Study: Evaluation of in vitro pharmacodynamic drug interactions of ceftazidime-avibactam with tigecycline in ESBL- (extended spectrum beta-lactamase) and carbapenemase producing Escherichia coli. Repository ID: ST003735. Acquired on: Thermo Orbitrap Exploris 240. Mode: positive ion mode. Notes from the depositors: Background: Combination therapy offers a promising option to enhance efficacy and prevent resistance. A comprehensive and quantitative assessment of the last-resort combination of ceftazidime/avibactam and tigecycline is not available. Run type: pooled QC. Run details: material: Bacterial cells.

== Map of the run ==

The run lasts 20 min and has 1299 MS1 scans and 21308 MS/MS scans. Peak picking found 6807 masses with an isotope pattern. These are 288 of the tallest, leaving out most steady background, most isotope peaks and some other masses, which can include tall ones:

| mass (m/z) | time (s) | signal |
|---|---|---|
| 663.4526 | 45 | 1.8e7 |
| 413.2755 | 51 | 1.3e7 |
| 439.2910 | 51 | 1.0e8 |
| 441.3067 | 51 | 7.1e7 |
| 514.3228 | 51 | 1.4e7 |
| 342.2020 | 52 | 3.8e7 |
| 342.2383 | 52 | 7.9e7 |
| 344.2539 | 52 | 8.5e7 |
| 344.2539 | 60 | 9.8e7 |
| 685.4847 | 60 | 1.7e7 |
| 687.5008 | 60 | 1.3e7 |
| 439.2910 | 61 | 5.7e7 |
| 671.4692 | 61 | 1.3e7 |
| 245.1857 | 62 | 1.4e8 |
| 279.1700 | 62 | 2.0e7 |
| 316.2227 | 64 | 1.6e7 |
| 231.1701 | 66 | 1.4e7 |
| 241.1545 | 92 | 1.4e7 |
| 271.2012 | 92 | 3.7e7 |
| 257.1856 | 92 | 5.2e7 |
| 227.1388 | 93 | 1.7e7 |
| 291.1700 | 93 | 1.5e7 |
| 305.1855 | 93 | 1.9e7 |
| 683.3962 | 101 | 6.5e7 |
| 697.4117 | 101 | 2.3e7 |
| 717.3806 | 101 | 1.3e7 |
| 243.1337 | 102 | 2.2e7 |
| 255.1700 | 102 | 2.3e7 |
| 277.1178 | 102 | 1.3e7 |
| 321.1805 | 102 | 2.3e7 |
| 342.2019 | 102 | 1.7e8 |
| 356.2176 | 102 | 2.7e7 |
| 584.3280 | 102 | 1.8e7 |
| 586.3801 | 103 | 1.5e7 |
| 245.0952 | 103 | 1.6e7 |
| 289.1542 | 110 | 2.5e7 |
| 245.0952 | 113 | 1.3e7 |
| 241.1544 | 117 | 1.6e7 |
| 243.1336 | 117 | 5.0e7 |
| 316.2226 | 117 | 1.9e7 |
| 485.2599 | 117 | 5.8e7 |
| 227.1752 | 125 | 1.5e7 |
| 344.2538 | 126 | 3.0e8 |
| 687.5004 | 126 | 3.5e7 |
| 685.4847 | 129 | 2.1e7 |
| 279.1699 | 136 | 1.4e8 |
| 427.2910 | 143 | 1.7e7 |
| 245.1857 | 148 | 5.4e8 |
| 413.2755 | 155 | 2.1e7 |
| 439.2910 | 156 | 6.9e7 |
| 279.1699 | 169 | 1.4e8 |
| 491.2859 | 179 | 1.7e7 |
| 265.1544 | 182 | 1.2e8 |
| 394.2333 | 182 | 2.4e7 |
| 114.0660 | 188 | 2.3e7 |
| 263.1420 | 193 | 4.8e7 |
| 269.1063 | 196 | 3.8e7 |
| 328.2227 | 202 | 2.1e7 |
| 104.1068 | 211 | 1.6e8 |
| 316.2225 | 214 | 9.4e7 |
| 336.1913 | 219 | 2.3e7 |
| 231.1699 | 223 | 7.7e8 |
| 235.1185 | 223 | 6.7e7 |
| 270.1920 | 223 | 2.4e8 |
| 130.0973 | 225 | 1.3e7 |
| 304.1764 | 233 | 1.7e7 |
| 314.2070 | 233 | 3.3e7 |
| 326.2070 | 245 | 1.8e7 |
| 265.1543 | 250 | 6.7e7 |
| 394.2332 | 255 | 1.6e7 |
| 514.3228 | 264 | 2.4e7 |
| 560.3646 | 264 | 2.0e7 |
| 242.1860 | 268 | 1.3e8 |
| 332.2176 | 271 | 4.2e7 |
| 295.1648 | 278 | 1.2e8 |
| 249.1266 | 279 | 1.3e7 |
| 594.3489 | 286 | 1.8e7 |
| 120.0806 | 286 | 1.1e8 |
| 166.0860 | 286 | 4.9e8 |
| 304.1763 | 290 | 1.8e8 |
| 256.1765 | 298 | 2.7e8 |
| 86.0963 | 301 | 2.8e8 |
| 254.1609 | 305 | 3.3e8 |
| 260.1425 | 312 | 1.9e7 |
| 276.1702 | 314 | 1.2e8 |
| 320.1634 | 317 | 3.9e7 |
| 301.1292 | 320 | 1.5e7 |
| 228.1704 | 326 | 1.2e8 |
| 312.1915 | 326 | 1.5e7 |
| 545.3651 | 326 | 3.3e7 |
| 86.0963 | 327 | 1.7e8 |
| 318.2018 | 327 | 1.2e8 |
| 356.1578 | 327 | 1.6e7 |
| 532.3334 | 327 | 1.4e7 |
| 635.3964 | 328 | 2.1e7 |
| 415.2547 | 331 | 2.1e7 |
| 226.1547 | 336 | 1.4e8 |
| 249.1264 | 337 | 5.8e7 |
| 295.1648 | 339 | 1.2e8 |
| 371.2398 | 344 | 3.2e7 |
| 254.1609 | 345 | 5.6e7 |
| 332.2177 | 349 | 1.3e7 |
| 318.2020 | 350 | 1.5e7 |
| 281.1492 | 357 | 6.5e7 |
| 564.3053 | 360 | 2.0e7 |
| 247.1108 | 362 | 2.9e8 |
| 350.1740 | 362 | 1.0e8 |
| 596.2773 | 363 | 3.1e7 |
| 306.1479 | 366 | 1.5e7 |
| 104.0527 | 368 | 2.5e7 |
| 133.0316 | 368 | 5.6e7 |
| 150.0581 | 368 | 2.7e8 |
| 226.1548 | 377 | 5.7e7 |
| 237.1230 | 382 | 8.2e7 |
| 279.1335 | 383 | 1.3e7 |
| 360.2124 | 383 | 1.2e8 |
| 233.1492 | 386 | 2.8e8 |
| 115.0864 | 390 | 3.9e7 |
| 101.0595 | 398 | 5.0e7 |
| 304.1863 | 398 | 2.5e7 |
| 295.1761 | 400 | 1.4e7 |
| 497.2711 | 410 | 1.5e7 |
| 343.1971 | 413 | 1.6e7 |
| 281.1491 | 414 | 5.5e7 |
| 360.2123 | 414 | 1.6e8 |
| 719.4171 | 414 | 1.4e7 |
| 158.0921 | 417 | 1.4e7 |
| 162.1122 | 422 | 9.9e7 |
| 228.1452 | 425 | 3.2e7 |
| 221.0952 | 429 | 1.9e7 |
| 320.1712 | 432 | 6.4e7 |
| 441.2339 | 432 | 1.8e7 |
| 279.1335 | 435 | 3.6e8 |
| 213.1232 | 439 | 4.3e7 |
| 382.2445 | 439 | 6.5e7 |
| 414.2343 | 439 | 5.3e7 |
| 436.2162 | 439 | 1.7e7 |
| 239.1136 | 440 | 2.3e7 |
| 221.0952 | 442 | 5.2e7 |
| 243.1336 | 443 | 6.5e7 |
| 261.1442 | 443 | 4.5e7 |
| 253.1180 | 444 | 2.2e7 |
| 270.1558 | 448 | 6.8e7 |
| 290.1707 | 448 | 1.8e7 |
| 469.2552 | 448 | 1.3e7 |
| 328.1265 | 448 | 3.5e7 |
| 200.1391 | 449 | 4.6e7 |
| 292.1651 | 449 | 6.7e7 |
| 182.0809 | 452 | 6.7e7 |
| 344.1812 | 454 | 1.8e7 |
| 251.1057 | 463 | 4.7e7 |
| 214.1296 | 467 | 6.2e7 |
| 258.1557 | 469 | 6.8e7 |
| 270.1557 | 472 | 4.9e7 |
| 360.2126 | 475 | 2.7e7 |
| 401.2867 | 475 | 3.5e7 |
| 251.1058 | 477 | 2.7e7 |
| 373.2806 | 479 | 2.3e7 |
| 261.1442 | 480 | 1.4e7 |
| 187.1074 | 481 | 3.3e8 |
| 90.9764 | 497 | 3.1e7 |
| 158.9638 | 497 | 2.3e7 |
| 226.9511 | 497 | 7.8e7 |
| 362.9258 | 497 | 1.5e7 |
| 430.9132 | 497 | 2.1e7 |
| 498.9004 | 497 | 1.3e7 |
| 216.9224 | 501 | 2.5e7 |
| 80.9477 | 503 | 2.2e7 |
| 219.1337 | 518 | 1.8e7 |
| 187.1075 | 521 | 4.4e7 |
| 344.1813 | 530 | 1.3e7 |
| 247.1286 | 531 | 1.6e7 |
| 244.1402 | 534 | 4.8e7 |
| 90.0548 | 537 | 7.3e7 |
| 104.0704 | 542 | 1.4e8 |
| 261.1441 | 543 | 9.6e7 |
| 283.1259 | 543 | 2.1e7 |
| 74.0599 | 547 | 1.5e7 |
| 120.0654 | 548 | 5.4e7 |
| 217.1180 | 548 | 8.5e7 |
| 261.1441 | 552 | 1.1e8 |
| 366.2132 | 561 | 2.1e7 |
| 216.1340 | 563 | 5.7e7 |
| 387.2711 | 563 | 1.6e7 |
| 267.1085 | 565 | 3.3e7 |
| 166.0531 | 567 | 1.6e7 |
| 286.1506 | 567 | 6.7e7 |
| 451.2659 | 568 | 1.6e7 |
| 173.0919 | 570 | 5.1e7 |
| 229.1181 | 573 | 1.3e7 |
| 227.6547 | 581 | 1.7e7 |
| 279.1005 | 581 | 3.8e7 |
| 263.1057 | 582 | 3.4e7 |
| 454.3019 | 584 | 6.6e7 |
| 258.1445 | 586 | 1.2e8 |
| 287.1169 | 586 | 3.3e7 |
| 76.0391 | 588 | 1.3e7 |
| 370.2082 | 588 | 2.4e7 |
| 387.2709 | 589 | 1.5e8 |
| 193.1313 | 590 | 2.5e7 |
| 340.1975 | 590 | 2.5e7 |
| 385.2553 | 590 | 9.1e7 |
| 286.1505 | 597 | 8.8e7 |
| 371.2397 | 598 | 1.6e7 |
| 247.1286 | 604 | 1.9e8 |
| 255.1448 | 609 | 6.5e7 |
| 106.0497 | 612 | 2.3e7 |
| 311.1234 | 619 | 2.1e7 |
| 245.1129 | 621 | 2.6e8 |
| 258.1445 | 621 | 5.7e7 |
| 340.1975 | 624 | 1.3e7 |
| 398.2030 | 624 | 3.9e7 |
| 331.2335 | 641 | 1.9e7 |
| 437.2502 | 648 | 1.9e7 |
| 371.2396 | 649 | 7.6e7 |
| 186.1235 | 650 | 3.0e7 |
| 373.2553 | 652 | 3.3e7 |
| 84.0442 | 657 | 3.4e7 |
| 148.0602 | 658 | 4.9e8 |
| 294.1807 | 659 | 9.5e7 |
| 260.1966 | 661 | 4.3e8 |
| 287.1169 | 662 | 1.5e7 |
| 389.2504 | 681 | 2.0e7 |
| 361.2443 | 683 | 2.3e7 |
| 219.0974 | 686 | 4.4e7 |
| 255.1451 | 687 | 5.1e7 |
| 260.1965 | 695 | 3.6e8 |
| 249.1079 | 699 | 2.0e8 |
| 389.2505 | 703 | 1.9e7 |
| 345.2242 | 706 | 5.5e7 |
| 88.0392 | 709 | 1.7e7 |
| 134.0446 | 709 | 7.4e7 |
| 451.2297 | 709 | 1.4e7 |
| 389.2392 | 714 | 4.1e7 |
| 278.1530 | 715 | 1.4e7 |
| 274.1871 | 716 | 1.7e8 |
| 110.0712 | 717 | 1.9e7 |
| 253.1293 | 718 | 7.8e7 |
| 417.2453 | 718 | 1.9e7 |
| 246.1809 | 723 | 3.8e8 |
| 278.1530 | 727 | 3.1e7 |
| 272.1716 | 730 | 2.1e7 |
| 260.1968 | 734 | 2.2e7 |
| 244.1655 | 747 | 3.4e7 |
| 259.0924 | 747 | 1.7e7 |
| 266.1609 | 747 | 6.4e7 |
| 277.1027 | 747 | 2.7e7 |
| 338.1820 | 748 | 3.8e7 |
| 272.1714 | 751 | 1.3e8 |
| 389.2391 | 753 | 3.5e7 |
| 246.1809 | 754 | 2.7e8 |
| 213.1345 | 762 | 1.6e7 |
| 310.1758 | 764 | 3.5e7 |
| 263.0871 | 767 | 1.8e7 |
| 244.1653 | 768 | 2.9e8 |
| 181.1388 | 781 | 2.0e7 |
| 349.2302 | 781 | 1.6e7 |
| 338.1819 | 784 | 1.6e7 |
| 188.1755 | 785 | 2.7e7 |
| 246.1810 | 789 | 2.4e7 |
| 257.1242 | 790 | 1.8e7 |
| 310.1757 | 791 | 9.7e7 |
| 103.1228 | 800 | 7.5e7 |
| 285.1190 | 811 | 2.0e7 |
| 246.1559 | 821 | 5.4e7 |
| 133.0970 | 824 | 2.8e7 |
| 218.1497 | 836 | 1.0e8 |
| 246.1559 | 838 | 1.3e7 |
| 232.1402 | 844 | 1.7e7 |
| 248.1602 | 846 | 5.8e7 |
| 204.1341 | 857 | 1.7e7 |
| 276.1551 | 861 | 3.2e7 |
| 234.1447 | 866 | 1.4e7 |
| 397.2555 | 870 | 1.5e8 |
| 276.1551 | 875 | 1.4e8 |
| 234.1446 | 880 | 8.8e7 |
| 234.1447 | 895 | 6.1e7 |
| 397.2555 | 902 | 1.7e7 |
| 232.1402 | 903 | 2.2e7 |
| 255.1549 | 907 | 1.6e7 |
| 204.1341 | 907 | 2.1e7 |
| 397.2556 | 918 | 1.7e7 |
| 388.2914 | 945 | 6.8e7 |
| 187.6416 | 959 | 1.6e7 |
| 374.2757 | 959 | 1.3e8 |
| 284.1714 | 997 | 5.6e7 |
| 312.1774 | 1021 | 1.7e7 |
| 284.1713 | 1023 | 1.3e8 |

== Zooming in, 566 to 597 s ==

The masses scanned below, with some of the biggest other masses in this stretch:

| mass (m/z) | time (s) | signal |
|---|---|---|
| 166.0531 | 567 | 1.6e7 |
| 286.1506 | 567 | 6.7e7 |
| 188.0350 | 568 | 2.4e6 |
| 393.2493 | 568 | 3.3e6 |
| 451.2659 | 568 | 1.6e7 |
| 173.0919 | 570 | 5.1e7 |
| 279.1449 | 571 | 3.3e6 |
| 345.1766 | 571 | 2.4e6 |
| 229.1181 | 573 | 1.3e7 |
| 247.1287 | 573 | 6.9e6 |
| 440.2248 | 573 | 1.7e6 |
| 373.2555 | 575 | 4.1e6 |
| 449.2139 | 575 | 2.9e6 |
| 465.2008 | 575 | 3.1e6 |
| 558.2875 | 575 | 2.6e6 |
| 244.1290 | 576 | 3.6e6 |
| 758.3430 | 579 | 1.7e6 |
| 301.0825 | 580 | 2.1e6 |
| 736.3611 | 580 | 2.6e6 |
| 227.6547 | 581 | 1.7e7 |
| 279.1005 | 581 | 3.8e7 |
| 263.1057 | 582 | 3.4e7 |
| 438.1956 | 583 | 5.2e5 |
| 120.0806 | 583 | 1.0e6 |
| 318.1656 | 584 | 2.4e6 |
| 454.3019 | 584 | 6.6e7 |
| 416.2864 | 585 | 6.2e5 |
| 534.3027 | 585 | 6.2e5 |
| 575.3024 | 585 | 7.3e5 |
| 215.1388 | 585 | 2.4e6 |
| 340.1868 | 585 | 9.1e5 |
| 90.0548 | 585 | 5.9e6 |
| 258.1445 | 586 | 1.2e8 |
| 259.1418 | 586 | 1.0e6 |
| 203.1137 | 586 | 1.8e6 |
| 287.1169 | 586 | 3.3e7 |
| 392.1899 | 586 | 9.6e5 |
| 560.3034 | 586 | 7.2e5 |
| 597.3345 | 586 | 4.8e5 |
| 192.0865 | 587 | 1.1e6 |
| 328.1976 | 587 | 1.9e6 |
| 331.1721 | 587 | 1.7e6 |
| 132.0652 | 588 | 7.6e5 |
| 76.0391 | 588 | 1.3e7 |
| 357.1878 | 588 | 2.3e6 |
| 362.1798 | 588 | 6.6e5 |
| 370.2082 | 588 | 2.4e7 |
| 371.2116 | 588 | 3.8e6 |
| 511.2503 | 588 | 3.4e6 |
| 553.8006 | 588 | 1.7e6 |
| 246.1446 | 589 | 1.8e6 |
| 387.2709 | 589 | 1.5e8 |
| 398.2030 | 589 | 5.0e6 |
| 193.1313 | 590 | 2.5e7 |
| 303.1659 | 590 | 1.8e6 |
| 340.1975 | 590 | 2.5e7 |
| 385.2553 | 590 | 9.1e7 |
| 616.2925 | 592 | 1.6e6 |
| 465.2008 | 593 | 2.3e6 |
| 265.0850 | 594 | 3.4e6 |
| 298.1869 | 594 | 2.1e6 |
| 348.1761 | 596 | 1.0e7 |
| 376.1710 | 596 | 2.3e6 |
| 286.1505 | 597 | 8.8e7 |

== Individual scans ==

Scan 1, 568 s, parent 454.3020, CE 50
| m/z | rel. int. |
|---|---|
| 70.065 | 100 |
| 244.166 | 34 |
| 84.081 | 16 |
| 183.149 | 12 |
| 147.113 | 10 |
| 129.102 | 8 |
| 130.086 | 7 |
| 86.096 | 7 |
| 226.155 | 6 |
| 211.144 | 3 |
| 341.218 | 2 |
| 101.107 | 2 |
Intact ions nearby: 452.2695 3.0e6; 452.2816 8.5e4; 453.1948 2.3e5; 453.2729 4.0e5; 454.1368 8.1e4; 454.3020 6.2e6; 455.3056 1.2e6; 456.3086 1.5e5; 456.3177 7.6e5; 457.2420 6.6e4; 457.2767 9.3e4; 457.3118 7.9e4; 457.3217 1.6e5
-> Ion formula C22H40N5O5+; adduct and structure open. Confidence 1.00. Class: Polypeptides.
Annotated peaks: 70.065 C4H8N+; 84.081 C5H10N+; 86.096 C5H12N+; 129.102 C6H13N2O+; 130.086 C6H12NO2+; 147.113 C6H15N2O2+; 183.149 C10H19N2O+; 226.155 C11H20N3O2+; 244.166 C11H22N3O3+

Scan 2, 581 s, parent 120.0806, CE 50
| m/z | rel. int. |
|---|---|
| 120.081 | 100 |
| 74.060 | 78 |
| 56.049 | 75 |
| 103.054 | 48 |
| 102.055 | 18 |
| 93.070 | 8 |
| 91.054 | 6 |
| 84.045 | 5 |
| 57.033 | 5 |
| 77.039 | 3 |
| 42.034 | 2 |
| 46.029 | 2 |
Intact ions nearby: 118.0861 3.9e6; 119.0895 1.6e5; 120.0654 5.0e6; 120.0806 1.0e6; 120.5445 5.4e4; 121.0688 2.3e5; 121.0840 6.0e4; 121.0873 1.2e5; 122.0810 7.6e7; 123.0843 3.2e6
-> Ion formula C8H10N+; adduct and structure open. May be an in-source fragment. Confidence 1.00. The spectrum may be mixed.
Annotated peaks: 56.049 C3H6N+ (loss of C5H4); 91.054 C7H7+ (loss of CH3N); 93.070 C7H9+ (loss of HCN); 103.054 C8H7+ (loss of NH3); 120.081 precursor

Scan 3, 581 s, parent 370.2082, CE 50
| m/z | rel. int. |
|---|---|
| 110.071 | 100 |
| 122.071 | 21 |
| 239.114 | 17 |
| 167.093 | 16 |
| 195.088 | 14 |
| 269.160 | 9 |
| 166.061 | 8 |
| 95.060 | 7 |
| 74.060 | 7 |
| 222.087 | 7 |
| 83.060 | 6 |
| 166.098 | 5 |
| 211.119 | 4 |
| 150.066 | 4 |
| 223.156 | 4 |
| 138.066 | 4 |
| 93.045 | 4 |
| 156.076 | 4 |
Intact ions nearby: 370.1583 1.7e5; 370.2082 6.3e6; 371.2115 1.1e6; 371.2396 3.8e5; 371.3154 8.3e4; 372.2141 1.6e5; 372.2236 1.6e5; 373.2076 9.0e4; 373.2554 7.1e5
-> Tentatively CCC(C)C(NC(=O)C(Cc1cnc[nH]1)NC(=O)C(N)C(C)O)C(=O)O or a related isomer (C16H27N5O5, [M+H]+). Confidence 0.51. Class: Polypeptides.
Annotated peaks: 74.060 C3H8NO+; 83.060 C4H7N2+; 93.045 C5H5N2+; 95.060 C5H7N2+; 110.071 C5H8N3+; 122.071 C6H8N3+; 138.066 C6H8N3O+; 150.066 C7H8N3O+; 166.061 C7H8N3O2+; 166.098 C8H12N3O+; 167.093 C7H11N4O+; 195.088 C8H11N4O2+ (loss of C8H17NO3); 211.119 C9H15N4O2+ (loss of C7H13NO3); 222.087 C10H12N3O3+ (loss of C6H16N2O2); 223.156 C11H19N4O+ (loss of C5H9NO4); 239.114 C10H15N4O3+ (loss of C6H13NO2); 269.160 C12H21N4O3+ (loss of C4H7NO2)

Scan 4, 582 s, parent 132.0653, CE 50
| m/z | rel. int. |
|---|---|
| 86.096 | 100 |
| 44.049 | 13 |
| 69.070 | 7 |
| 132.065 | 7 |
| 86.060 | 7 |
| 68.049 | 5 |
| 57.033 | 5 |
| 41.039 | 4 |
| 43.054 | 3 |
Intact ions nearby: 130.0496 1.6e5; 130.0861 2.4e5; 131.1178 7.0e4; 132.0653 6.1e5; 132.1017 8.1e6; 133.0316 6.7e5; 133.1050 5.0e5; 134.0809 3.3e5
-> Ion formula C5H10NO3+; adduct and structure open. Much of the strong signal is not assigned to this ion. The spectrum may be mixed.

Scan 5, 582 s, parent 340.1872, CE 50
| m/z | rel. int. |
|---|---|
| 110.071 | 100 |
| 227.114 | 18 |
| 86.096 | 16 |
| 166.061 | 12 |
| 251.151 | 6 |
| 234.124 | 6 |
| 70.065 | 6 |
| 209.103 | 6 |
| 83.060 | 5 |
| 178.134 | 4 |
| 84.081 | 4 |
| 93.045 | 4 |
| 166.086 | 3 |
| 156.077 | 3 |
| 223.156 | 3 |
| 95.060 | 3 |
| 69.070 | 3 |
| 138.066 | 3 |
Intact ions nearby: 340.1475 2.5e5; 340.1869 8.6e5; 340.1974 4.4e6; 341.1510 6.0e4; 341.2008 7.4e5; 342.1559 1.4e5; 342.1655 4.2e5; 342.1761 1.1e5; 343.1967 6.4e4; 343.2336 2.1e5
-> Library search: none. Candidate ion formulas, none certain: C17H30N3S2+ 0.18. Fragments with one fitting formula: 110.071 C5H8N3+, 86.096 C5H12N+, 83.060 C4H7N2+, 70.065 C4H8N+. Possible markers: 110.071 (histidine immonium), 86.096 (leucine or isoleucine immonium). The spectrum may be mixed.

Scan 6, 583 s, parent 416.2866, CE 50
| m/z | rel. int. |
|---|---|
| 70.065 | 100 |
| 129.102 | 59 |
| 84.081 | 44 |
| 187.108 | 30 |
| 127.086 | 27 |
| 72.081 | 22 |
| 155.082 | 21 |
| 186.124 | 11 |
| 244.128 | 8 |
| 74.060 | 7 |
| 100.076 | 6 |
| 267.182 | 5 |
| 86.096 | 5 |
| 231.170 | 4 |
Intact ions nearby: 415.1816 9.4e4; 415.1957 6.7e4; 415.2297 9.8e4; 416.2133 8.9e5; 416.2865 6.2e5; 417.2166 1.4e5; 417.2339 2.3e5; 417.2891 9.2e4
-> Ion formula probably C19H38N5O5+. Confidence 0.53. The spectrum may be mixed.
Annotated peaks: 70.065 C4H8N+; 72.081 C4H10N+; 74.060 C3H8NO+; 84.081 C5H10N+; 86.096 C5H12N+; 100.076 C5H10NO+; 127.086 C6H11N2O+; 129.102 C6H13N2O+; 155.082 C7H11N2O2+; 186.124 C8H16N3O2+; 187.108 C8H15N2O3+; 244.128 C10H18N3O4+ (loss of C9H20N2O); 267.182 C13H23N4O2+ (loss of C6H15NO3)

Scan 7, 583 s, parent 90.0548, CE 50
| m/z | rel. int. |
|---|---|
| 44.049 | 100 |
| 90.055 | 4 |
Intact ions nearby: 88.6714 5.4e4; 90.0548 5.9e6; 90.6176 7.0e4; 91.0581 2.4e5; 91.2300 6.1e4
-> Ion formula C3H8NO2+; adduct and structure open. A better scan would help confirm this. Confidence 0.98.
Possible structures for C3H7NO2 [M+H]+ (probability): Alanine, CC(N)C(=O)O, p=0.31; none of these, p=0.69
Annotated peaks: 44.049 C2H6N+ (loss of CH2O2); 90.055 precursor

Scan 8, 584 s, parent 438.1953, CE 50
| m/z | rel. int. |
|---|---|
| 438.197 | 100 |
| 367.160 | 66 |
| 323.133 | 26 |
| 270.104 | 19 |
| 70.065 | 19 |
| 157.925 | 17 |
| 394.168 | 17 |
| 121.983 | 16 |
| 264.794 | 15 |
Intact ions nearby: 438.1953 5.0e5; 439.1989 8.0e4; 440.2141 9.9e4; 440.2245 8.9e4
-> Ion C17H29N5NaO7+, likely [M+Na]+ of C17H29N5O7; structure open. This ion alone may not settle the call. Confidence 0.87.
Annotated peaks: 70.065 C4H8N+; 270.104 C6H16N5O7+ (loss of C11H13Na); 323.133 C12H20N4NaO5+ (loss of C5H9NO2); 438.197 precursor

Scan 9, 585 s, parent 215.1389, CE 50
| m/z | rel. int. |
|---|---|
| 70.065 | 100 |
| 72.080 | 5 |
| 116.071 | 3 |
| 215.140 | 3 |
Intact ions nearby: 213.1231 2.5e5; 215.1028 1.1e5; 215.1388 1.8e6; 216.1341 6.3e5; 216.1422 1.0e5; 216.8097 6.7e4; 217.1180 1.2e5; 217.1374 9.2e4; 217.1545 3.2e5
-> Tentatively H-Pro-Val-OH, CC(C)C(NC(=O)C1CCCN1)C(=O)O or a related isomer (C10H18N2O3, [M+H]+). Confidence 0.54. Class: Carboxylic acids and derivatives.
Possible structures for C10H18N2O3 [M+H]+ (probability): H-Pro-Val-OH, CC(C)C(NC(=O)C1CCCN1)C(=O)O, p=0.39; none of these, p=0.61
Annotated peaks: 70.065 C4H8N+ (loss of C6H11NO3); 72.080 C4H10N+ (loss of C6H9NO3); 215.140 precursor

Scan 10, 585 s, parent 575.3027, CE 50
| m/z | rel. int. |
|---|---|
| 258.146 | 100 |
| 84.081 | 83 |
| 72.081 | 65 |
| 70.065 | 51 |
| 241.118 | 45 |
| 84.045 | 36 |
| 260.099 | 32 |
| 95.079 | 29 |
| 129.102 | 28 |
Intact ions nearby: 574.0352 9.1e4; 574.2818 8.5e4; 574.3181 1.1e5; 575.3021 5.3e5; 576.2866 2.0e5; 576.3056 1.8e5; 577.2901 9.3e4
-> Ion formula probably C24H43N6O10+. Confidence 0.68.
Annotated peaks: 70.065 C4H8N+; 72.081 C4H10N+; 84.045 C4H6NO+; 84.081 C5H10N+; 129.102 C6H13N2O+; 241.118 C11H17N2O4+; 260.099 C8H14N5O5+

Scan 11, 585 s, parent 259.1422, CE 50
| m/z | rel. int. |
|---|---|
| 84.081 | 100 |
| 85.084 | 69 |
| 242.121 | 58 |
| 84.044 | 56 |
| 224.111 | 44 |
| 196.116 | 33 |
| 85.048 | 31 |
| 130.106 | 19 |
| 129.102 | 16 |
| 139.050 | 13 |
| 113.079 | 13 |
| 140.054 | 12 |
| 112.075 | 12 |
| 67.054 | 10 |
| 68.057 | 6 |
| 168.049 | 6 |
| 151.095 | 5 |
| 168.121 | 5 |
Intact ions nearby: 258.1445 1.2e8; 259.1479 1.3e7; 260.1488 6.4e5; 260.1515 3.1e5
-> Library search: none. No confident formula. Fragments with one fitting formula: 139.050 C6H7N2O2+, 129.102 C6H13N2O+, 112.075 C6H10NO+, 84.081 C5H10N+, 84.044 C4H6NO+, 67.054 C5H7+. Possible markers: 84.081 (lysine or pipecolate immonium), 84.044 (glutamate or glutamine fragment). The spectrum may be mixed.

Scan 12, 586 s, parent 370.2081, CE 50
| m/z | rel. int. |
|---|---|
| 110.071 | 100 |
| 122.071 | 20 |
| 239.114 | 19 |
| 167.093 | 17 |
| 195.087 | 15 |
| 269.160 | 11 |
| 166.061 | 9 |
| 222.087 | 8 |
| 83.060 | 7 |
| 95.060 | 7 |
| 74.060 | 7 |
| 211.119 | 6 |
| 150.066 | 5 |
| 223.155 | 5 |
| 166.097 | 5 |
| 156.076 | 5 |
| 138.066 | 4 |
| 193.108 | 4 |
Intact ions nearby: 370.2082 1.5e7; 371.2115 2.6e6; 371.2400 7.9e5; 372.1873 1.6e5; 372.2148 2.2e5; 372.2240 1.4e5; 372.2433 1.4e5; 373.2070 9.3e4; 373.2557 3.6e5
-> Tentatively CCC(C)C(NC(=O)C(Cc1cnc[nH]1)NC(=O)C(N)C(C)O)C(=O)O or a related isomer (C16H27N5O5, [M+H]+). Confidence 0.51. Class: Polypeptides.
Annotated peaks: 74.060 C3H8NO+; 83.060 C4H7N2+; 95.060 C5H7N2+; 110.071 C5H8N3+; 122.071 C6H8N3+; 138.066 C6H8N3O+; 150.066 C7H8N3O+; 156.076 C6H10N3O2+; 166.061 C7H8N3O2+; 166.097 C8H12N3O+; 167.093 C7H11N4O+; 195.087 C8H11N4O2+ (loss of C8H17NO3); 211.119 C9H15N4O2+ (loss of C7H13NO3); 222.087 C10H12N3O3+ (loss of C6H16N2O2); 223.155 C11H19N4O+ (loss of C5H9NO4); 239.114 C10H15N4O3+ (loss of C6H13NO2); 269.160 C12H21N4O3+ (loss of C4H7NO2)

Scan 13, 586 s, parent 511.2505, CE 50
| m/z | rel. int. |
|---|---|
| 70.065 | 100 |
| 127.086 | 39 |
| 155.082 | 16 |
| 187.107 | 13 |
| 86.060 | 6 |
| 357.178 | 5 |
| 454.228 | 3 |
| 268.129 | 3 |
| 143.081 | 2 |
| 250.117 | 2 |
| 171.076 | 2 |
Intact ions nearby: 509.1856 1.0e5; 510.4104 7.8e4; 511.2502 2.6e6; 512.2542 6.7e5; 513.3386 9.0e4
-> Tentatively CC(NC(=O)C1CCCN1C(=O)CNC(=O)C1CC(O)CN1C(=O)C1CCCN1C(=O)CN)C(=O)O or a related isomer (C22H34N6O8, [M+H]+). Confidence 0.54. Class: Polypeptides.
Annotated peaks: 70.065 C4H8N+; 86.060 C4H8NO+; 127.086 C6H11N2O+; 155.082 C7H11N2O2+; 187.107 C8H15N2O3+

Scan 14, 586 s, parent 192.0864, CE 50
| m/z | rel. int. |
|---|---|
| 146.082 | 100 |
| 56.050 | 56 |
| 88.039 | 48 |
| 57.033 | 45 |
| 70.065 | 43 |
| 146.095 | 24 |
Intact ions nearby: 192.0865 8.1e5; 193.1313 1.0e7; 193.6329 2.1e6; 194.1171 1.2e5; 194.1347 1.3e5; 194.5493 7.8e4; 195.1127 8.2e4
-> Ion C7H14NO5+, likely [M+H]+ of C7H13NO5; structure open. Confidence 0.87. Class: Carboxylic acids and derivatives.
Possible structures for C7H13NO5 [M+H]+ (probability): CC(NC(C(=O)O)C(C)O)C(=O)O, p=0.24; CC(CO)NC(CC(=O)O)C(=O)O, p=0.08; none of these, p=0.68
Annotated peaks: 56.050 C3H6N+ (loss of C4H8O5); 57.033 C3H5O+ (loss of C4H9NO4); 70.065 C4H8N+ (loss of C3H6O5); 88.039 C3H6NO2+ (loss of C4H8O3); 146.082 C6H12NO3+ (loss of CH2O2)

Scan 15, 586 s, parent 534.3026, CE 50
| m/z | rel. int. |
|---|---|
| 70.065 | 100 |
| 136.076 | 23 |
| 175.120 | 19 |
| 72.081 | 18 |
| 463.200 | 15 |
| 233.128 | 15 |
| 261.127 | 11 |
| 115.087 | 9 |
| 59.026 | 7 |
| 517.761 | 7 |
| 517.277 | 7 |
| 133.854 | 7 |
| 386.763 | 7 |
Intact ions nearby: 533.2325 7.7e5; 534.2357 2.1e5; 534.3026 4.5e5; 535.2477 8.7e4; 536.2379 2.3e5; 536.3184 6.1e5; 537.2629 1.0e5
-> Ion C25H40N7O6+, likely [M+H]+ of C25H39N7O6; structure open. Confidence 0.96. Class: Polypeptides.
Possible structures for C25H39N7O6 [M+H]+ (probability): CC(C)C(NC(=O)C(Cc1ccc(O)cc1)NC(=O)C1CCCN1)C(=O)NC(CCCNC(=N)N)C(=O)O (in silico), p=0.06; CC(C)C(NC(=O)C(CCCN=C(N)N)NC(=O)C1CCCN1C(=O)C(N)Cc1ccc(O)cc1)C(=O)O, p=0.04; none of these, p=0.90
Annotated peaks: 70.065 C4H8N+; 72.081 C4H10N+; 115.087 C5H11N2O+; 136.076 C8H10NO+; 175.120 C6H15N4O2+; 233.128 C13H17N2O2+; 261.127 C19H17O+; 517.277 C25H37N6O6+ (loss of NH3)

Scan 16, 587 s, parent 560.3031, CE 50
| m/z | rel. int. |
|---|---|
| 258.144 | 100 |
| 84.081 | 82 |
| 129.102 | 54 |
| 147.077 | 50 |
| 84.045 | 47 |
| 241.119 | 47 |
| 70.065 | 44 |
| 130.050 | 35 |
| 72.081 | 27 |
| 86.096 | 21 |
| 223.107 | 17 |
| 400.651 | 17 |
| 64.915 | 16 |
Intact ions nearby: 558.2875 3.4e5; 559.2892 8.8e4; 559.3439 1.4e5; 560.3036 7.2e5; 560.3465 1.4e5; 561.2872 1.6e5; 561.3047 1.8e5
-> Ion formula probably C23H42N7O9+. Confidence 0.65.
Annotated peaks: 70.065 C4H8N+; 72.081 C4H10N+; 84.045 C4H6NO+; 84.081 C5H10N+; 86.096 C5H12N+; 129.102 C6H13N2O+; 130.050 C5H8NO3+; 147.077 C5H11N2O3+; 223.107 C11H15N2O3+; 241.119 C12H13N6+; 258.144 C11H20N3O4+

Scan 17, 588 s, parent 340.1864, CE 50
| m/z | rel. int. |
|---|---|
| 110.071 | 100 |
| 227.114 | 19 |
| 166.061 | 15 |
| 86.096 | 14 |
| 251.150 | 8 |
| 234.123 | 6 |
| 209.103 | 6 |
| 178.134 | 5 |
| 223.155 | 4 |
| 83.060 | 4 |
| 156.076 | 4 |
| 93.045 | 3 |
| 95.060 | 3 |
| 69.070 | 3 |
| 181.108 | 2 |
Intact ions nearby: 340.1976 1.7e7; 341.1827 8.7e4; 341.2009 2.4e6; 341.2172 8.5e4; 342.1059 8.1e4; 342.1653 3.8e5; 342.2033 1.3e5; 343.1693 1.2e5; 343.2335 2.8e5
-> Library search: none. Candidate ion formulas, none certain: C16H26N3O5+ 0.61. The first would be C16H25N3O5 as [M+H]+. Assuming C16H26N3O5+: assigned ions: 234.123 C12H16N3O2+, 178.134 C10H16N3+, 166.061 C7H8N3O2+, 110.071 C5H8N3+, 86.096 C5H12N+, 83.060 C4H7N2+. The spectrum may be mixed.

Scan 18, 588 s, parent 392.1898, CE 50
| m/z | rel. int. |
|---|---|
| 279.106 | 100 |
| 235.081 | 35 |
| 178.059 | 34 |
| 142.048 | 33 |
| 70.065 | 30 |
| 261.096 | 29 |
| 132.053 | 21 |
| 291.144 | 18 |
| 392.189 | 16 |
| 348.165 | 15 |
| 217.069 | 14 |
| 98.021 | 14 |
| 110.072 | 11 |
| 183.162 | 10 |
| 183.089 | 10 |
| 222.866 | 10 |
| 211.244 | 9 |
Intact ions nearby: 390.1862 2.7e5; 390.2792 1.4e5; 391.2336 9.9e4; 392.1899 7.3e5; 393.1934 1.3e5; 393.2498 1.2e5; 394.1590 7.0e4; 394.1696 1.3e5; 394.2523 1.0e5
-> Elutes with scan 3, and the two masses fit one molecule, C16H27N5O5, as [M+H]+ there and [M+Na]+ here. Tentatively CCC(C)C(NC(=O)C(Cc1cnc[nH]1)NC(=O)C(N)C(C)O)C(=O)O or a related isomer (C16H27N5O5, [M+Na]+). Confidence 0.52. Class: Polypeptides.
Annotated peaks: 70.065 C4H8N+; 98.021 C2H5NNaO2+; 110.072 C5H8N3+; 132.053 C5H7N3Na+; 142.048 C4H9NNaO3+; 178.059 C6H9N3NaO2+; 183.089 C10H12N2Na+; 217.069 C8H10N4NaO2+ (loss of C8H17NO3); 235.081 C8H12N4NaO3+ (loss of C8H15NO2); 261.096 C10H14N4NaO3+ (loss of C6H13NO2); 279.106 C10H16N4NaO4+ (loss of C6H11NO); 291.144 C14H22NNaO4+•; 348.165 C14H23N5NaO4+ (loss of C2H4O); 392.189 precursor

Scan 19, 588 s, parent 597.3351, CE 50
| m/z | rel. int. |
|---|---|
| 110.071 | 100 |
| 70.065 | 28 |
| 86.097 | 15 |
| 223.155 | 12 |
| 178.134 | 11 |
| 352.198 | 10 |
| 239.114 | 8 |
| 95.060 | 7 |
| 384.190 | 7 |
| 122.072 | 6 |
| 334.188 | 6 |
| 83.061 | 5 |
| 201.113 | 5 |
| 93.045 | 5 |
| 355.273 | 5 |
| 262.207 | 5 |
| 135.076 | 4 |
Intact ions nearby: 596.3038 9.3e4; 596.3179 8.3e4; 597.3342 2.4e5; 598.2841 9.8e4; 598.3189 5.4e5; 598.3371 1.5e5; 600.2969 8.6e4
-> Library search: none. No confident formula. Fragments with one fitting formula: 122.072 C6H8N3+, 110.071 C5H8N3+, 95.060 C5H7N2+, 86.097 C5H12N+, 83.061 C4H7N2+, 70.065 C4H8N+. Possible markers: 110.071 (histidine immonium), 70.065 (proline immonium).

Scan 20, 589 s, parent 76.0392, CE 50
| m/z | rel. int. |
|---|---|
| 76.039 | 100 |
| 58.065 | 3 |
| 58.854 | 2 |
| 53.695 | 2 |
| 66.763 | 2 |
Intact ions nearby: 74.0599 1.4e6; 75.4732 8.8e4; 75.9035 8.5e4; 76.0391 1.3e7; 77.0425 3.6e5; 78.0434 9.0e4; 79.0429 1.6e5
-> Ion formula probably C2H6NO2+. A better scan would help confirm this.

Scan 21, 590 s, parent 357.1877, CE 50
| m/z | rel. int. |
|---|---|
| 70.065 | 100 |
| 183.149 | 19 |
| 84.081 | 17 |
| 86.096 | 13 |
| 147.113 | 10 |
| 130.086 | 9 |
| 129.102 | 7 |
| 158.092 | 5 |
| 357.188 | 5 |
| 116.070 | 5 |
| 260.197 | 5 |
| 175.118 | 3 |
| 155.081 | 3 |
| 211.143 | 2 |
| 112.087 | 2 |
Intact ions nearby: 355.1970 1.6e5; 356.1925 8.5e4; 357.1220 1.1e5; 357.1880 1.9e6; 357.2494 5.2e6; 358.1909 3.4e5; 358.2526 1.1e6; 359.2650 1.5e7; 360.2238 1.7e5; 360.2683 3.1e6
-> Ion formula probably C14H25N6O5+. Confidence 0.69. The spectrum may be mixed.
Possible structures for C14H24N6O5 [M+H]+ (probability): PyroGlu-Ala-Arg, CC(NC(=O)C1CCC(=O)N1)C(=O)NC(CCCN=C(N)N)C(=O)O, p=0.25; none of these, p=0.75
Annotated peaks: 70.065 C4H8N+; 84.081 C5H10N+; 86.096 C5H12N+; 116.070 C5H10NO2+; 129.102 C6H13N2O+; 130.086 C6H12NO2+; 147.113 C6H15N2O2+; 158.092 C6H12N3O2+ (loss of C8H13N3O3); 183.149 C10H19N2O+ (loss of C4H6N4O4); 357.188 precursor

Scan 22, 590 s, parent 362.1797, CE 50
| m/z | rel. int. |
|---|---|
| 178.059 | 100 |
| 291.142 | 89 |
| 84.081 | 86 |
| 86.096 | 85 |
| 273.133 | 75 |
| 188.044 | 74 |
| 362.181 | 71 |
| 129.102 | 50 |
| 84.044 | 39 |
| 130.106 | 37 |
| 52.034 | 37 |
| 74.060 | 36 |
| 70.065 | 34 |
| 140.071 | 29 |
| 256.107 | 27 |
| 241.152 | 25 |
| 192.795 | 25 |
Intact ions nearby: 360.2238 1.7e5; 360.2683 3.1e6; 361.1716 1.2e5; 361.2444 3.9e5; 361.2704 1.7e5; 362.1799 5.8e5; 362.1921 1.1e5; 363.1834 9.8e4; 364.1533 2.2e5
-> Ion C15H25N5NaO4+, likely [M+Na]+ of C15H25N5O4; structure open. Confidence 0.93. Class: Polypeptides. This ion alone may not settle the call.
Annotated peaks: 70.065 C4H8N+; 74.060 C3H8NO+; 84.044 C4H6NO+; 84.081 C5H10N+; 86.096 C5H12N+; 129.102 C6H13N2O+; 140.071 C7H10NO2+; 178.059 C6H9N3NaO2+ (loss of C9H16N2O2); 188.044 C9H9NaO3+•; 241.152 C10H22N2NaO3+ (loss of C5H3N3O); 291.142 C12H20N4NaO3+ (loss of C3H5NO); 362.181 precursor

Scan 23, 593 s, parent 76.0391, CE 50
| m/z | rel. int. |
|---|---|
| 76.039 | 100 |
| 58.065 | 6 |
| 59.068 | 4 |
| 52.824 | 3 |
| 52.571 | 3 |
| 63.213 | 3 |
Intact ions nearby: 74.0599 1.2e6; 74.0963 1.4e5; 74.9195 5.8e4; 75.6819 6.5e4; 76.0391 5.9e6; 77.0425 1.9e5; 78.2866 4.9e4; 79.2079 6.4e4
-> Ion formula probably C2H6NO2+.

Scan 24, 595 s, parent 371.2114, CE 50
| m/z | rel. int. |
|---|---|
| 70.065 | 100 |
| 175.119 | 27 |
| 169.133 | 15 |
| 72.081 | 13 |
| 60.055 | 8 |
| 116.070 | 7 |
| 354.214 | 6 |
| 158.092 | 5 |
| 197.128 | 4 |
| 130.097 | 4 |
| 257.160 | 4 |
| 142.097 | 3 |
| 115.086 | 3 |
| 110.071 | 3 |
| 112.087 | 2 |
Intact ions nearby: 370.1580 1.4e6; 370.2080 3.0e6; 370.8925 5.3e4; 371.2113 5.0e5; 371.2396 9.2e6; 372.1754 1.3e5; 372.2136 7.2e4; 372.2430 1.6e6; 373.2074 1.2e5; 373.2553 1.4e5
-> Tentatively CCC(C)C(NC(=O)C(Cc1cnc[nH]1)NC(=O)C(N)C(C)O)C(=O)O or a related isomer (C16H27N5O5, [M+H]+). Confidence 0.50. Class: Polypeptides. The selected precursor is its M+1 isotope peak. The spectrum may be mixed.

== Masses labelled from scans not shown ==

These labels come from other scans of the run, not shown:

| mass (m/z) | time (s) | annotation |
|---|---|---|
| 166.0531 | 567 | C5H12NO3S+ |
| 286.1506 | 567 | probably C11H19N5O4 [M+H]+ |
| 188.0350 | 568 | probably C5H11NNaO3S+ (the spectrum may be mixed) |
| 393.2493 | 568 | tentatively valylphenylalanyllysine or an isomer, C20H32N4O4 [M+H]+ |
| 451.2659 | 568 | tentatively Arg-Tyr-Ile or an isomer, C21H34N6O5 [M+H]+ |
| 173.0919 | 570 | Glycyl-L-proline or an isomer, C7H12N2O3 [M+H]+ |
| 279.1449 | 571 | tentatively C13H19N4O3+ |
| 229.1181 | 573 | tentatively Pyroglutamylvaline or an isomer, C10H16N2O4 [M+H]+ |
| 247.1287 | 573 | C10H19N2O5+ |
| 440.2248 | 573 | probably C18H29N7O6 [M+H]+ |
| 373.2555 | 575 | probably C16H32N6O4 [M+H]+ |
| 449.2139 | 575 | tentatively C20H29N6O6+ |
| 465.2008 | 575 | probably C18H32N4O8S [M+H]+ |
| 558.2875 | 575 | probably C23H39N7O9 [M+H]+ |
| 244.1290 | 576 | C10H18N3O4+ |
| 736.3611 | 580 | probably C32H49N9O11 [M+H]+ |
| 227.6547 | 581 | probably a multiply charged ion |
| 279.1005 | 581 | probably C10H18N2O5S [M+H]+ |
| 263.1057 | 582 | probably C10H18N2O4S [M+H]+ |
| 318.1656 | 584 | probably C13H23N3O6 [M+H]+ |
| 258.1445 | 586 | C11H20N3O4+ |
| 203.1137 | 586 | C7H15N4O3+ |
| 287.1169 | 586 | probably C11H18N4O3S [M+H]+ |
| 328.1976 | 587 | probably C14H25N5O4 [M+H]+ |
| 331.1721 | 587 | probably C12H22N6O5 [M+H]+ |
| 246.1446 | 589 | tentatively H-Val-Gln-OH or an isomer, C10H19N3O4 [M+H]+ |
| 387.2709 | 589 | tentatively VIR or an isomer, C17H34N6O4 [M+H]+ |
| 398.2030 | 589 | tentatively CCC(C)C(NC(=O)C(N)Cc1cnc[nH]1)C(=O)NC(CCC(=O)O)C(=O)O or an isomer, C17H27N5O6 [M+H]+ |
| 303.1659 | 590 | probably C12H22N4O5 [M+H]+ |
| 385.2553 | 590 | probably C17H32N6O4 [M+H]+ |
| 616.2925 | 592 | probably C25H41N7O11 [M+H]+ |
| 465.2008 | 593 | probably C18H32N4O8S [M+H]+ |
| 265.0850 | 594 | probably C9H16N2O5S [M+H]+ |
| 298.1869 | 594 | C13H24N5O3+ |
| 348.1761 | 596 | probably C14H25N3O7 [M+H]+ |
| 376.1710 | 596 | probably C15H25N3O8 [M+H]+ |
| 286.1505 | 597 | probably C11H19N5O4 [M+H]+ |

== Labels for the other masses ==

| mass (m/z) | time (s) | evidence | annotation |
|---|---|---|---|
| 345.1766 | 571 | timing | probably [2M+H]+ of the molecule that gives 173.0919 (Glycyl-L-proline or an isomer) |
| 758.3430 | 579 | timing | probably [M+Na]+ of the molecule that gives 736.3611 (C32H49N9O11) |
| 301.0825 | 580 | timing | probably [M+Na]+ of the molecule that gives 279.1005 (C10H18N2O5S) |
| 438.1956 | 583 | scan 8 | probably C17H29N5O7 [M+Na]+ |
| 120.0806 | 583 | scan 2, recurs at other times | C8H10N+ (the spectrum may be mixed) (perhaps background, or a peak's tail) |
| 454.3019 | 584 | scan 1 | C22H40N5O5+ |
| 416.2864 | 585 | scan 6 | tentatively C19H38N5O5+ (the spectrum may be mixed) |
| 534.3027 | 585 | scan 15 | probably C25H39N7O6 [M+H]+ |
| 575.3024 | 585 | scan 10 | tentatively C24H43N6O10+ |
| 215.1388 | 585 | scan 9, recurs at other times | tentatively H-Pro-Val-OH or an isomer, C10H18N2O3 [M+H]+ (perhaps background, or a peak's tail) |
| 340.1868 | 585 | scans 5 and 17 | unknown |
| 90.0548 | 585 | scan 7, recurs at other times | probably C3H8NO2+ (perhaps background, or a peak's tail) |
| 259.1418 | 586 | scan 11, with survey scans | probably an isotope peak of 258.1445 |
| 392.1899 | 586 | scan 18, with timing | probably [M+Na]+ of the molecule that gives 370.2082 (C16H27N5O5) |
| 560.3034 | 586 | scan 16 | tentatively C23H42N7O9+ |
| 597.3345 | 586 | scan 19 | unknown |
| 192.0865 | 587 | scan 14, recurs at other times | probably C7H13NO5 [M+H]+ (perhaps background, or a peak's tail) |
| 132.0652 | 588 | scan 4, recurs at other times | probably C5H10NO3+ (the spectrum may be mixed) (perhaps background, or a peak's tail) |
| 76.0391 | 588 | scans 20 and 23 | tentatively C2H6NO2+ |
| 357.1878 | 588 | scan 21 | tentatively C14H25N6O5+ (the spectrum may be mixed) |
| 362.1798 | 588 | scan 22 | probably C15H25N5O4 [M+Na]+ |
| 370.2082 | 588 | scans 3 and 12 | tentatively CCC(C)C(NC(=O)C(Cc1cnc[nH]1)NC(=O)C(N)C(C)O)C(=O)O or an isomer, C16H27N5O5 [M+H]+ |
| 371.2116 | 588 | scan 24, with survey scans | probably an isotope peak of 370.2082 |
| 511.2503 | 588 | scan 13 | tentatively CC(NC(=O)C1CCCN1C(=O)CNC(=O)C1CC(O)CN1C(=O)C1CCCN1C(=O)CN)C(=O)O or an isomer, C22H34N6O8 [M+H]+ |
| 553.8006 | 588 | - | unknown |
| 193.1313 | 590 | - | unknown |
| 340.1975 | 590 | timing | probably [M+H]+ of the molecule that gives 362.1798 (C15H25N5O4) |

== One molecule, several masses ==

- At 570 s, 2 masses probably come from one molecule, Glycyl-L-proline or an isomer (C7H12N2O3): 173.0919 [M+H]+ and 345.1766 [2M+H]+.
- At 580 s, 2 masses probably come from one molecule, C32H49N9O11: 736.3611 [M+H]+ and 758.3430 [M+Na]+.
- At 581 s, 2 masses probably come from one molecule, C10H18N2O5S: 279.1005 [M+H]+ and 301.0825 [M+Na]+.
- At 588 s, 2 masses probably come from one molecule, tentatively CCC(C)C(NC(=O)C(Cc1cnc[nH]1)NC(=O)C(N)C(C)O)C(=O)O or an isomer (C16H27N5O5): 370.2082 [M+H]+ and 392.1899 [M+Na]+.
- At 588 s, 2 masses probably come from one molecule, C15H25N5O4: 362.1798 [M+Na]+ and 340.1975 [M+H]+.